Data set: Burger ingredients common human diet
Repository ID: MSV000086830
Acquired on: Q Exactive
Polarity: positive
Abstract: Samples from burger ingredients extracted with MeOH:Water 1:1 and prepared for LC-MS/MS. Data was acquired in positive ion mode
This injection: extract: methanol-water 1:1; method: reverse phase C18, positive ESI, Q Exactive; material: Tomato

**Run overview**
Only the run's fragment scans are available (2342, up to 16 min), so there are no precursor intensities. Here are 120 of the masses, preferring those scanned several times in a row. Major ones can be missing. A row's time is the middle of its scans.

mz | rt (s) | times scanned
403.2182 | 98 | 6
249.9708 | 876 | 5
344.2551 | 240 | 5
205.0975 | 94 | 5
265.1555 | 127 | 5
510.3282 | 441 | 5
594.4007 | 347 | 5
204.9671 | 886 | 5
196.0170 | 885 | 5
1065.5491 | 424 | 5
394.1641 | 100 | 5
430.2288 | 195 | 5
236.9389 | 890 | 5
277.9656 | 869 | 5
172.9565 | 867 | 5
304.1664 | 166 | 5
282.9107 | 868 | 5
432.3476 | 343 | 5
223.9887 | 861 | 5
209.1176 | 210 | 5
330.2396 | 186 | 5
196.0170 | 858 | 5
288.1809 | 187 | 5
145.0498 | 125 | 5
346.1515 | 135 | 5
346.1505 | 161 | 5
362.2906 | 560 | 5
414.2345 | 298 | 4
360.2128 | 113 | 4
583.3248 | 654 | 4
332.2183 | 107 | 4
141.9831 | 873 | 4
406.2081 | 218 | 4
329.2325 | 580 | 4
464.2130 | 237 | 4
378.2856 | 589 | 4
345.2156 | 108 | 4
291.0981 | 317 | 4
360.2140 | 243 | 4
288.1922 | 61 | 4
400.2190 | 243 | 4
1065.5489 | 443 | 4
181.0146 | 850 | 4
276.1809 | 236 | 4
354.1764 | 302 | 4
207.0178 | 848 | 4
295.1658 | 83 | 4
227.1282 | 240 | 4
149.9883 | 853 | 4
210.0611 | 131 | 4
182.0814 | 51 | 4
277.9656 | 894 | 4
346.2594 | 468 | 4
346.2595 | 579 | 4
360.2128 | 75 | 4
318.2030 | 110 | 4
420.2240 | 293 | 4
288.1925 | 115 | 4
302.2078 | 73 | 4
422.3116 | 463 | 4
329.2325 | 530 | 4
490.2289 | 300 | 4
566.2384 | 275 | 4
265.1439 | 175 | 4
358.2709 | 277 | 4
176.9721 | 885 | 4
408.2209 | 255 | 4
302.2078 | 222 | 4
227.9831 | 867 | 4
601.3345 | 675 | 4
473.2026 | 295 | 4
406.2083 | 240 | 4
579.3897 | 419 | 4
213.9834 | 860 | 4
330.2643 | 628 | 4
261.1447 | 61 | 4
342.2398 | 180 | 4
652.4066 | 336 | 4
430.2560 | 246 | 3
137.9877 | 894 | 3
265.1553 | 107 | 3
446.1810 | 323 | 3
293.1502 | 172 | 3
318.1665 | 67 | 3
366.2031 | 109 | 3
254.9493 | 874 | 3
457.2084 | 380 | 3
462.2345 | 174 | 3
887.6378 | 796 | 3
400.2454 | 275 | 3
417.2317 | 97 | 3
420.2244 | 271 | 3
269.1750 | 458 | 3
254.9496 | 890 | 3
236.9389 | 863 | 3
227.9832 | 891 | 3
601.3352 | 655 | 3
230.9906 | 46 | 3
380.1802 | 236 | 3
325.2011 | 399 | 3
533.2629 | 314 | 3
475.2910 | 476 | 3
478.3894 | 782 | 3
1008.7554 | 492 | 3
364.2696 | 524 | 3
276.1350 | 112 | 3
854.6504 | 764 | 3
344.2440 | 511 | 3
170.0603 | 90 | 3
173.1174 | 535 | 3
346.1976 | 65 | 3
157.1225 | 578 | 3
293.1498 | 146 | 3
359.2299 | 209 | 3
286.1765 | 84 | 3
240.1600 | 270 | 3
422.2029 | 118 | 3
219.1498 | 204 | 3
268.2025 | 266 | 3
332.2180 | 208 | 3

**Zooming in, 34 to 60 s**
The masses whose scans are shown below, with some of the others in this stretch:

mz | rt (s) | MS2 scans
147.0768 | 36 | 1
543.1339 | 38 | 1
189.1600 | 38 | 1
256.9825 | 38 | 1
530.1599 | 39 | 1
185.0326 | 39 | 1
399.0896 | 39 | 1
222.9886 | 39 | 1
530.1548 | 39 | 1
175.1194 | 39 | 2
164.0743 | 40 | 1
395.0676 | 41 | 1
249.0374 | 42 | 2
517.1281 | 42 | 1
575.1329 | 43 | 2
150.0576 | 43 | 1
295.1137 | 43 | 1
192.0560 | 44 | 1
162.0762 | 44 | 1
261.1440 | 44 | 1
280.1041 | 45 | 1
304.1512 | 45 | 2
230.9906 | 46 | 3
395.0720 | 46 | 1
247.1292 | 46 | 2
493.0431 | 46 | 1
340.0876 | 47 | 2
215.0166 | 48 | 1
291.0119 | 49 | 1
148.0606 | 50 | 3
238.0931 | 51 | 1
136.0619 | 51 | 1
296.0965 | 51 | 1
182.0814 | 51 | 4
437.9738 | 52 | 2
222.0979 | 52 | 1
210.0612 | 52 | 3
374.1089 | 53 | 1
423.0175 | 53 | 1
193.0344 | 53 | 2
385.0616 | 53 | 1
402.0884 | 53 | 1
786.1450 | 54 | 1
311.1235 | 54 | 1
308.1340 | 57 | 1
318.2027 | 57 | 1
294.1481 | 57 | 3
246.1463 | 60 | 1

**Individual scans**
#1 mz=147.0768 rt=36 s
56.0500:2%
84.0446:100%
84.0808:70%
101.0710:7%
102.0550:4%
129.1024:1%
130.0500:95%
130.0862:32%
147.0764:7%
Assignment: Neutral formula C5H10N2O3 ([M+H]+); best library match Glutamine, SMILES O=C(O)C(N)CCC(N)=O.
Annotated peaks:
- m/z 147.0764 C5H11N2O3+ precursor
- m/z 130.0500 C5H8NO3+ loss of NH3
- m/z 102.0550 C4H8NO2+ loss of CH3NO
- m/z 101.0710 C4H9N2O+ loss of CH2O2
- m/z 84.0446 C4H6NO+ loss of CH5NO2
- m/z 56.0500 C3H6N+ loss of C2H5NO3

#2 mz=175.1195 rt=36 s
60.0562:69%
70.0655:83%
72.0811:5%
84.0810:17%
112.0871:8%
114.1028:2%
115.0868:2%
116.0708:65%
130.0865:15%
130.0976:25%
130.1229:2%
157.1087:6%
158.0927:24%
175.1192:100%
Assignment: Level 2: Arginine | C6H14N4O2 | [M+H]+ | N=C(N)NCCCC(N)C(=O)O.
Annotated peaks:
- m/z 175.1192 C6H15N4O2+ precursor
- m/z 158.0927 C6H12N3O2+ loss of NH3
- m/z 157.1087 C6H13N4O+ loss of H2O
- m/z 130.0976 C5H12N3O+ loss of CH3NO
- m/z 116.0708 C5H10NO2+ loss of CH5N3
- m/z 115.0868 C5H11N2O+ loss of CH4N2O
- m/z 114.1028 C5H12N3+ loss of CH3NO2
- m/z 112.0871 C5H10N3+ loss of CH5NO2
- m/z 72.0811 C4H10N+
- m/z 70.0655 C4H8N+

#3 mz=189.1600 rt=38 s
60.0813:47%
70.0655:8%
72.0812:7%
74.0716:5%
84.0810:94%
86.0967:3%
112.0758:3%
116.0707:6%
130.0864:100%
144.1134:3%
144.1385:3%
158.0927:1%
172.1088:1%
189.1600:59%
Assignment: The ion is C9H21N2O2+. Confidence 1.00. Class: Carboxylic acids and derivatives.
Annotated peaks:
- m/z 189.1600 C9H21N2O2+ precursor
- m/z 130.0864 C6H12NO2+ loss of C3H9N
- m/z 116.0707 C5H10NO2+ loss of C4H11N
- m/z 84.0810 C5H10N+
- m/z 72.0812 C4H10N+
- m/z 70.0655 C4H8N+
- m/z 60.0813 C3H10N+

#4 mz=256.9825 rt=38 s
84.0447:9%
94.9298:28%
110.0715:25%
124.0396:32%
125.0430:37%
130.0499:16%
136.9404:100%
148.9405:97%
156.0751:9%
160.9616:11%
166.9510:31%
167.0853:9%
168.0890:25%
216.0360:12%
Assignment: Losses from the precursor: C6H10O5 to 94.9298. No formula scored well. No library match.

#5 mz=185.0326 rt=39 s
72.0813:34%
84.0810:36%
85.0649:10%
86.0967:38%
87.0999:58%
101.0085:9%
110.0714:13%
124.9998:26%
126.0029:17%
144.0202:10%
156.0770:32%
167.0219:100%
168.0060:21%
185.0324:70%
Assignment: Appears at about the same time as scan 1, and together they fit one molecule, C5H10N2O3, as [M+H]+ there and [M+K]+ here. Likely Glutamine, NC(=O)CCC(N)C(=O)O (C5H10N2O3, [M+K]+). Confidence 0.86. Class: Carboxylic acids and derivatives. Another ion of the same compound would help confirm this.
Annotated peaks:
- m/z 185.0324 C5H10KN2O3+ precursor
- m/z 168.0060 C5H7KNO3+ loss of NH3
- m/z 167.0219 C5H8KN2O2+ loss of H2O
- m/z 124.9998 C4H6KO2+ loss of CH4N2O
- m/z 85.0649 C5H9O+ loss of HKN2O2
- m/z 72.0813 C4H10N+

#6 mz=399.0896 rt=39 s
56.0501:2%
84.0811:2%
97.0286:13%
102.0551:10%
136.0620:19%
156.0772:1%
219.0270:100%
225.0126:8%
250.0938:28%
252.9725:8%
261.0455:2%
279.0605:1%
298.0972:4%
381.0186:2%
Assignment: Losses from the precursor: C6H12O6 to 219.0270. Fragments with one fitting formula: 136.0620 C5H6N5+, 102.0551 C4H8NO2+, 97.0286 C5H5O2+. Possible markers: 136.0620 (protonated adenine). Ranked ion formulas (unconfirmed): C13H15N6O9+, score 0.20. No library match.

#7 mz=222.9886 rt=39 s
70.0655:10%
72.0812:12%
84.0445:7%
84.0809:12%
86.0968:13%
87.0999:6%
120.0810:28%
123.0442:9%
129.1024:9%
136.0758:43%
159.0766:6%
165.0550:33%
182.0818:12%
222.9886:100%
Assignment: No formula scored well. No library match.

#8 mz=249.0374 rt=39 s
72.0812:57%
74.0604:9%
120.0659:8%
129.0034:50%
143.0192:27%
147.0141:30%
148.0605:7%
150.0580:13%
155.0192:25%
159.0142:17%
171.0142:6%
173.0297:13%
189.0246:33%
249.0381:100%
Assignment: Fragments with one fitting formula: 120.0659 C4H10NO3+, 74.0604 C3H8NO+, 72.0812 C4H10N+. No formula scored well. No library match.

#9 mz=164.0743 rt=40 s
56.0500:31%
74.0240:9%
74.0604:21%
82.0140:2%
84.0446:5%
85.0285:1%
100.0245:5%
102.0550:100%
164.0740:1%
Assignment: Putatively S-methylmethionine (C6H14NO2S, [M]+): C[S+](C)CCC(N)C(=O)O. Belongs to Organic acids and derivatives / Carboxylic acids and derivatives.
Annotated peaks:
- m/z 164.0740 C6H14NO2S+ precursor
- m/z 102.0550 C4H8NO2+ loss of C2H6S
- m/z 85.0285 C4H5O2+
- m/z 84.0446 C4H6NO+
- m/z 74.0604 C3H8NO+ loss of C3H6OS
- m/z 74.0240 C2H4NO2+ loss of C4H10S
- m/z 56.0500 C3H6N+

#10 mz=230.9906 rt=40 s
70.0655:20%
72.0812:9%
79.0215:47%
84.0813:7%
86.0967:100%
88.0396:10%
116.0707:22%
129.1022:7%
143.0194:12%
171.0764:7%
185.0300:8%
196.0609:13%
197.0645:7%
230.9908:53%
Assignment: No formula scored well. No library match.

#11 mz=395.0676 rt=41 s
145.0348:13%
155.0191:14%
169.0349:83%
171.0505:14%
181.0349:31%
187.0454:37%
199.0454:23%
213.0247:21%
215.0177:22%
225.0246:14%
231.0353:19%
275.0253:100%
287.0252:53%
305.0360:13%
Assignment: Ranked ion formulas (unconfirmed): C11H15N4O12+, score 0.11. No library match.

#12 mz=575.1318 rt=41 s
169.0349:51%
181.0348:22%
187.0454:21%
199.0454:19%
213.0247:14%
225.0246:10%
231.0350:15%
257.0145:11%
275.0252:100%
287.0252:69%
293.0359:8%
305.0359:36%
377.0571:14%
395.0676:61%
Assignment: Losses from the precursor: C6H12O6 to 395.0676. Ranked ion formulas (unconfirmed): C17H27N4O18+, score 0.26; C27H28O12P+, score 0.20. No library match.

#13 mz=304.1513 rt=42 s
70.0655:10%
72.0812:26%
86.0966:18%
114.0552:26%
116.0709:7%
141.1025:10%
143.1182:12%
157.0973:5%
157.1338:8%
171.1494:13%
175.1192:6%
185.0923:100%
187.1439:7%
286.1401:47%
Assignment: Likely Nicotianamine, NC(CCNC(CCN1CCC1C(=O)O)C(=O)O)C(=O)O (C12H21N3O6, [M+H]+). Confidence 0.72. Class: Carboxylic acids and derivatives.
Possible structures for C12H21N3O6 [M+H]+ (probability):
- Nicotianamine, NC(CCNC(CCN1CCC1C(=O)O)C(=O)O)C(=O)O (72%)
- something else (28%)
Annotated peaks:
- m/z 286.1401 C12H20N3O5+ loss of H2O
- m/z 187.1439 C9H19N2O2+
- m/z 185.0923 C8H13N2O3+
- m/z 171.1494 C9H19N2O+
- m/z 157.1338 C8H17N2O+
- m/z 157.0973 C7H13N2O2+
- m/z 143.1182 C7H15N2O+
- m/z 141.1025 C7H13N2O+
- m/z 116.0709 C5H10NO2+
- m/z 114.0552 C5H8NO2+
- m/z 86.0966 C5H12N+
- m/z 72.0812 C4H10N+
- m/z 70.0655 C4H8N+

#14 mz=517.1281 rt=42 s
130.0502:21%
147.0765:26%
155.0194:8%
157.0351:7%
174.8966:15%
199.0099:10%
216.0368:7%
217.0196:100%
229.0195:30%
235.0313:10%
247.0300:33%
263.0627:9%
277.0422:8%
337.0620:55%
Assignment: Fragments with one fitting formula: 147.0765 C5H11N2O3+, 130.0502 C5H8NO3+. No formula scored well. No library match.

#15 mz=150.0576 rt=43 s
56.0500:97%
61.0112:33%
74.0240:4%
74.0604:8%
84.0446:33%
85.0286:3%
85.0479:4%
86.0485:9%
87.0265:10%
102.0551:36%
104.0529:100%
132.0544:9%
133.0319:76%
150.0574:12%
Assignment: The ion is C5H12NO2S+. Confidence 1.00. Class: Carboxylic acids and derivatives.
Annotated peaks:
- m/z 150.0574 C5H12NO2S+ precursor
- m/z 133.0319 C5H9O2S+ loss of NH3
- m/z 104.0529 C4H10NS+ loss of CH2O2
- m/z 102.0551 C4H8NO2+ loss of CH4S
- m/z 87.0265 C4H7S+ loss of CH5NO2
- m/z 84.0446 C4H6NO+
- m/z 74.0604 C3H8NO+ loss of C2H4OS
- m/z 74.0240 C2H4NO2+ loss of C3H8S
- m/z 61.0112 C2H5S+ loss of C3H7NO2
- m/z 56.0500 C3H6N+ loss of C2H6O2S

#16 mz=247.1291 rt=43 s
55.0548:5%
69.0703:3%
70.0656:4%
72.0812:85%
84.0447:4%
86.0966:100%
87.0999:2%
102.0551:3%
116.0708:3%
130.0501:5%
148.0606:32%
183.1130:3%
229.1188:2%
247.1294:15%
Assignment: [M+H]+ of C10H18N2O5; probably Val-Glu, CC(C)C(N)C(=O)NC(CCC(=O)O)C(=O)O or a near isomer. Confidence 0.73. Class: Carboxylic acids and derivatives.
Annotated peaks:
- m/z 247.1294 C10H19N2O5+ precursor
- m/z 148.0606 C5H10NO4+ loss of C5H9NO
- m/z 130.0501 C5H8NO3+
- m/z 86.0966 C5H12N+
- m/z 72.0812 C4H10N+
- m/z 70.0656 C4H8N+
- m/z 55.0548 C4H7+

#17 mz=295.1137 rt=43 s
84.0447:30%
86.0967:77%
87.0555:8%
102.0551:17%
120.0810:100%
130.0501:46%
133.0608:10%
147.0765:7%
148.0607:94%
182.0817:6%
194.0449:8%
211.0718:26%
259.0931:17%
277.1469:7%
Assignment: The ion is C10H19N2O8+. Confidence 0.98.
Annotated peaks:
- m/z 259.0931 C10H15N2O6+ loss of 2 H2O
- m/z 211.0718 C9H11N2O4+
- m/z 194.0449 C9H8NO4+
- m/z 182.0817 C9H12NO3+
- m/z 148.0607 C5H10NO4+
- m/z 147.0765 C5H11N2O3+
- m/z 133.0608 C4H9N2O3+
- m/z 130.0501 C5H8NO3+
- m/z 120.0810 C8H10N+
- m/z 102.0551 C4H8NO2+
- m/z 87.0555 C3H7N2O+
- m/z 86.0967 C5H12N+
- m/z 84.0447 C4H6NO+

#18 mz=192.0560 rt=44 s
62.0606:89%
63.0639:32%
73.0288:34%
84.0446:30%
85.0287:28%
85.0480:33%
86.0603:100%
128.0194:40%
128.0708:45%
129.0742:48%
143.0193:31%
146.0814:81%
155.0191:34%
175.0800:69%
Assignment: Fragments with one fitting formula: 146.0814 C6H12NO3+, 128.0708 C6H10NO2+, 62.0606 C2H8NO+. No formula scored well. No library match.

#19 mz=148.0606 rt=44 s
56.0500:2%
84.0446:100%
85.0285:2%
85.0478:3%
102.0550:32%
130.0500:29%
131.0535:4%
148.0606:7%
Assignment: C5H9NO4, seen as [M+H]+. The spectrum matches glutamic acid, NC(CCC(=O)O)C(=O)O (MSI level 2). Regioisomers cannot be ruled out by MS2. Compound class: Organic acids and derivatives > Carboxylic acids and derivatives.
Annotated peaks:
- m/z 148.0606 C5H10NO4+ precursor
- m/z 130.0500 C5H8NO3+ loss of H2O
- m/z 102.0550 C4H8NO2+ loss of CH2O2
- m/z 85.0285 C4H5O2+ loss of CH5NO2
- m/z 84.0446 C4H6NO+ loss of CH2O2 + H2O
- m/z 56.0500 C3H6N+ loss of C2H4O4

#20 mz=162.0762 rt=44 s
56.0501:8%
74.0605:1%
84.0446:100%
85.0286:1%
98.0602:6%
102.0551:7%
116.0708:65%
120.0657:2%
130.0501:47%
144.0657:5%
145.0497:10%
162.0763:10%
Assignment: [M+H]+ of Glutamic acid gamma methyl ester (C6H11NO4); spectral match. OC(=O)C(N)CCC(=O)OC.
Annotated peaks:
- m/z 162.0763 C6H12NO4+ precursor
- m/z 145.0497 C6H9O4+ loss of NH3
- m/z 144.0657 C6H10NO3+ loss of H2O
- m/z 130.0501 C5H8NO3+ loss of CH4O
- m/z 116.0708 C5H10NO2+ loss of CH2O2
- m/z 102.0551 C4H8NO2+ loss of C2H4O2
- m/z 98.0602 C5H8NO+ loss of CH2O2 + H2O
- m/z 85.0286 C4H5O2+ loss of C2H7NO2
- m/z 84.0446 C4H6NO+ loss of C2H6O3
- m/z 56.0501 C3H6N+

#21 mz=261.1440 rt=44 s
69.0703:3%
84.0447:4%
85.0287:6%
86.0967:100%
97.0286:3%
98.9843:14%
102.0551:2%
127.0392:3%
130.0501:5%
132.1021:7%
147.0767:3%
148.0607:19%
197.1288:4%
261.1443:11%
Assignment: C11H20N2O5, [M+H]+: Leu-Glu or an isomer (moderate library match). CC(C)CC(N)C(=O)NC(CCC(=O)O)C(=O)O Could also be Isoleucylglutamate (CCC(C)C(N)C(=O)NC(CCC(=O)O)C(=O)O). (Carboxylic acids and derivatives).
Annotated peaks:
- m/z 261.1443 C11H21N2O5+ precursor
- m/z 148.0607 C5H10NO4+
- m/z 147.0767 C5H11N2O3+
- m/z 130.0501 C5H8NO3+
- m/z 102.0551 C4H8NO2+
- m/z 86.0967 C5H12N+
- m/z 85.0287 C4H5O2+
- m/z 84.0447 C4H6NO+
- m/z 69.0703 C5H9+

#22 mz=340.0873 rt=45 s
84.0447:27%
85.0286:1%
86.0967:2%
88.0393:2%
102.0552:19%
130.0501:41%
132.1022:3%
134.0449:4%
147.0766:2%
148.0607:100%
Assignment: Precursor ion composition C11H18NO11+; no structure assigned.
Annotated peaks:
- m/z 148.0607 C5H10NO4+
- m/z 130.0501 C5H8NO3+
- m/z 102.0552 C4H8NO2+
- m/z 84.0447 C4H6NO+

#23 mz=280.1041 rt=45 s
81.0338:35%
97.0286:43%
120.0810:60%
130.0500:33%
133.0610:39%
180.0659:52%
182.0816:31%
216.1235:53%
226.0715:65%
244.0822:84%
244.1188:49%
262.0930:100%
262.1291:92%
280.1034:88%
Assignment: Tentative composition C10H18NO8+. Confidence 0.54.
Possible structures for C10H17NO8 [M+H]+ (probability):
- O=C(O)CCCNC(=O)C1OC(O)C(O)C(O)C1O (in silico) (7%)
- O=CC(O)C(O)C(O)C(O)C(=O)NCCCC(=O)O (in silico) (6%)
- something else (87%)
Annotated peaks:
- m/z 280.1034 C10H18NO8+ precursor
- m/z 262.0930 C10H16NO7+ loss of H2O
- m/z 244.0822 C10H14NO6+ loss of 2 H2O
- m/z 226.0715 C10H12NO5+ loss of 3 H2O
- m/z 182.0816 C9H12NO3+
- m/z 180.0659 C9H10NO3+
- m/z 130.0500 C5H8NO3+
- m/z 120.0810 C8H10N+
- m/z 97.0286 C5H5O2+
- m/z 81.0338 C5H5O+

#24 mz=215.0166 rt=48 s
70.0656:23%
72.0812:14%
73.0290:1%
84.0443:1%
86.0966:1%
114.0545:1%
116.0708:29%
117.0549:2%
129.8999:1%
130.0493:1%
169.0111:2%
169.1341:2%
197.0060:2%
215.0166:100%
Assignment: No formula scored well. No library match.

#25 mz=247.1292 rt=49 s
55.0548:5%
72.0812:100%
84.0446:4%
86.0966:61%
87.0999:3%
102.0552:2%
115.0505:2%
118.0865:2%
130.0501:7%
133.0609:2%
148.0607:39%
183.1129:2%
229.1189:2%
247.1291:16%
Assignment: Formula C10H18N2O5, ion [M+H]+. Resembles Val-Glu (CC(C)C(N)C(=O)NC(CCC(=O)O)C(=O)O) but not peak for peak; possibly an isomer.
Annotated peaks:
- m/z 247.1291 C10H19N2O5+ precursor
- m/z 148.0607 C5H10NO4+ loss of C5H9NO
- m/z 130.0501 C5H8NO3+
- m/z 102.0552 C4H8NO2+
- m/z 84.0446 C4H6NO+
- m/z 72.0812 C4H10N+
- m/z 55.0548 C4H7+

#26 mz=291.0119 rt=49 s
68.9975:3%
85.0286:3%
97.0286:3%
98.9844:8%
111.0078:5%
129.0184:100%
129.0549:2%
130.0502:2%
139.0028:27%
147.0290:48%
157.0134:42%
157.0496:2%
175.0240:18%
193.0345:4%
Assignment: C6H12O11P+; most likely C6H11O11P as [M+H]+. No structure assigned. Confidence 0.80.
Annotated peaks:
- m/z 157.0134 C6H5O5+
- m/z 147.0290 C5H7O5+
- m/z 129.0184 C5H5O4+
- m/z 111.0078 C5H3O3+
- m/z 98.9844 H4O4P+

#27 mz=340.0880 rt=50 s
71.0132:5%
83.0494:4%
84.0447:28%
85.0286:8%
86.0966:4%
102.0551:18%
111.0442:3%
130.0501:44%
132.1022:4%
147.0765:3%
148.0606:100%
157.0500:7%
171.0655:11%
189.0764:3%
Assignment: The ion is best explained as C11H18NO11+.
Annotated peaks:
- m/z 171.0655 C8H11O4+
- m/z 157.0500 C7H9O4+
- m/z 148.0606 C5H10NO4+
- m/z 132.1022 C6H14NO2+
- m/z 130.0501 C5H8NO3+
- m/z 102.0551 C4H8NO2+
- m/z 86.0966 C5H12N+
- m/z 85.0286 C4H5O2+
- m/z 84.0447 C4H6NO+
- m/z 71.0132 C3H3O2+

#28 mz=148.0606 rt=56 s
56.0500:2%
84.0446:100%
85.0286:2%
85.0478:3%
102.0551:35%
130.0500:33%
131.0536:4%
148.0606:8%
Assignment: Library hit: glutamic acid; C5H9NO4; [M+H]+; NC(CCC(=O)O)C(=O)O. A positional isomer or stereoisomer could give the same spectrum. (Organic acids and derivatives / Carboxylic acids and derivatives).
Annotated peaks:
- m/z 148.0606 C5H10NO4+ precursor
- m/z 130.0500 C5H8NO3+ loss of H2O
- m/z 102.0551 C4H8NO2+ loss of CH2O2
- m/z 85.0286 C4H5O2+ loss of CH5NO2
- m/z 84.0446 C4H6NO+ loss of CH2O2 + H2O
- m/z 56.0500 C3H6N+ loss of C2H4O4

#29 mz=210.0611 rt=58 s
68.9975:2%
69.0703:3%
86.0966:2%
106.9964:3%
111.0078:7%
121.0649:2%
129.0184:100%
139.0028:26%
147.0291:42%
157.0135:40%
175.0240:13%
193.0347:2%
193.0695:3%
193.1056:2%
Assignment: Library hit: Citric acid; C6H8O7; [M+NH4]+; OC(=O)C(O)(CC(=O)O)CC(=O)O. Compound class: Organic acids and derivatives > Carboxylic acids and derivatives.
Annotated peaks:
- m/z 193.0347 C6H9O7+ loss of NH3
- m/z 175.0240 C6H7O6+ loss of H2O + NH3
- m/z 157.0135 C6H5O5+ loss of 2 H2O + NH3
- m/z 147.0291 C5H7O5+ loss of CH5NO2
- m/z 129.0184 C5H5O4+
- m/z 111.0078 C5H3O3+
- m/z 68.9975 C3HO2+

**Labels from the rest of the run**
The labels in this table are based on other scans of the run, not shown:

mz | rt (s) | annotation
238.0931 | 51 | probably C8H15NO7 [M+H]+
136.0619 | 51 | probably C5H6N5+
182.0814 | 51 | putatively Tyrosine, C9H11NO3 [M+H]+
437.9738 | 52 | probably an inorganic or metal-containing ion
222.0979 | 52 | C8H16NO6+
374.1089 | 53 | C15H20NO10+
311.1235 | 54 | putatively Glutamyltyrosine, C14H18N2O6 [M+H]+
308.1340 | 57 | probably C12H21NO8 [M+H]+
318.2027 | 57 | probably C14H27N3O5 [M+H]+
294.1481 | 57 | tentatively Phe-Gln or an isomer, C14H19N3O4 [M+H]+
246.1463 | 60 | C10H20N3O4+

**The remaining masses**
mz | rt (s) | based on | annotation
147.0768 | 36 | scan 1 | putatively Glutamine, C5H10N2O3 [M+H]+
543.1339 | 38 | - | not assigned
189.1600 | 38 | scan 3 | C9H21N2O2+
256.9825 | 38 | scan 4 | not assigned
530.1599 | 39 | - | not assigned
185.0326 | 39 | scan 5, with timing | probably [M+K]+ of the molecule that gives 147.0768 (putatively Glutamine)
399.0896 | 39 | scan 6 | not assigned
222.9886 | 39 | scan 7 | not assigned
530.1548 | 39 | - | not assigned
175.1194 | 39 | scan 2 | putatively Arginine, C6H14N4O2 [M+H]+
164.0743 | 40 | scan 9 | putatively S-methylmethionine, C6H14NO2S [M]+
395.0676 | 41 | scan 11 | not assigned
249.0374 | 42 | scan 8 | not assigned
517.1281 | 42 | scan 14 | not assigned
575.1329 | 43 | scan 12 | not assigned
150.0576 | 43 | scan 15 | C5H12NO2S+
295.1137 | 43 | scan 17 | C10H19N2O8+
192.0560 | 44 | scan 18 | not assigned
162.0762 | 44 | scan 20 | putatively Glutamic acid gamma methyl ester, C6H11NO4 [M+H]+
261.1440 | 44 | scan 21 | tentatively Leu-Glu or an isomer, C11H20N2O5 [M+H]+
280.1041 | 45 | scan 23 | tentatively C10H18NO8+
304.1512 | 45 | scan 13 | likely Nicotianamine, C12H21N3O6 [M+H]+
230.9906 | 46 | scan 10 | not assigned
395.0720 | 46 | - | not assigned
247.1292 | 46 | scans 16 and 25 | likely Val-Glu or an isomer, C10H18N2O5 [M+H]+
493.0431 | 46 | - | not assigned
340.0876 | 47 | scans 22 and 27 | C11H18NO11+
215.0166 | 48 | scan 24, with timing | probably [M+Na]+ of the molecule that gives 210.0612 (putatively Citric acid)
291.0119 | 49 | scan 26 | probably C6H11O11P [M+H]+
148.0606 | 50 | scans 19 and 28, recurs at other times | putatively glutamic acid, C5H9NO4 [M+H]+ (perhaps background, or a peak's tail)
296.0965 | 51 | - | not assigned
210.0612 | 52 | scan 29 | putatively Citric acid, C6H8O7 [M+NH4]+
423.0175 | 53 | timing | probably [2M+K]+ of the molecule that gives 210.0612 (putatively Citric acid)
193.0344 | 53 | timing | probably [M+H]+ of the molecule that gives 210.0612 (putatively Citric acid)
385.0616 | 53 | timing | probably [2M+H]+ of the molecule that gives 210.0612 (putatively Citric acid)
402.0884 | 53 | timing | probably [2M+NH4]+ of the molecule that gives 210.0612 (putatively Citric acid)
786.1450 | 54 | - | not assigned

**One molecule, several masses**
- At 36 s, 2 masses probably come from one molecule, putatively Glutamine (C5H10N2O3): 147.0768 [M+H]+ and 185.0326 [M+K]+.
- At 52 s, 6 masses probably come from one molecule, putatively Citric acid (C6H8O7): 210.0612 [M+NH4]+, 193.0344 [M+H]+, 215.0166 [M+Na]+, 385.0616 [2M+H]+, 402.0884 [2M+NH4]+ and 423.0175 [2M+K]+.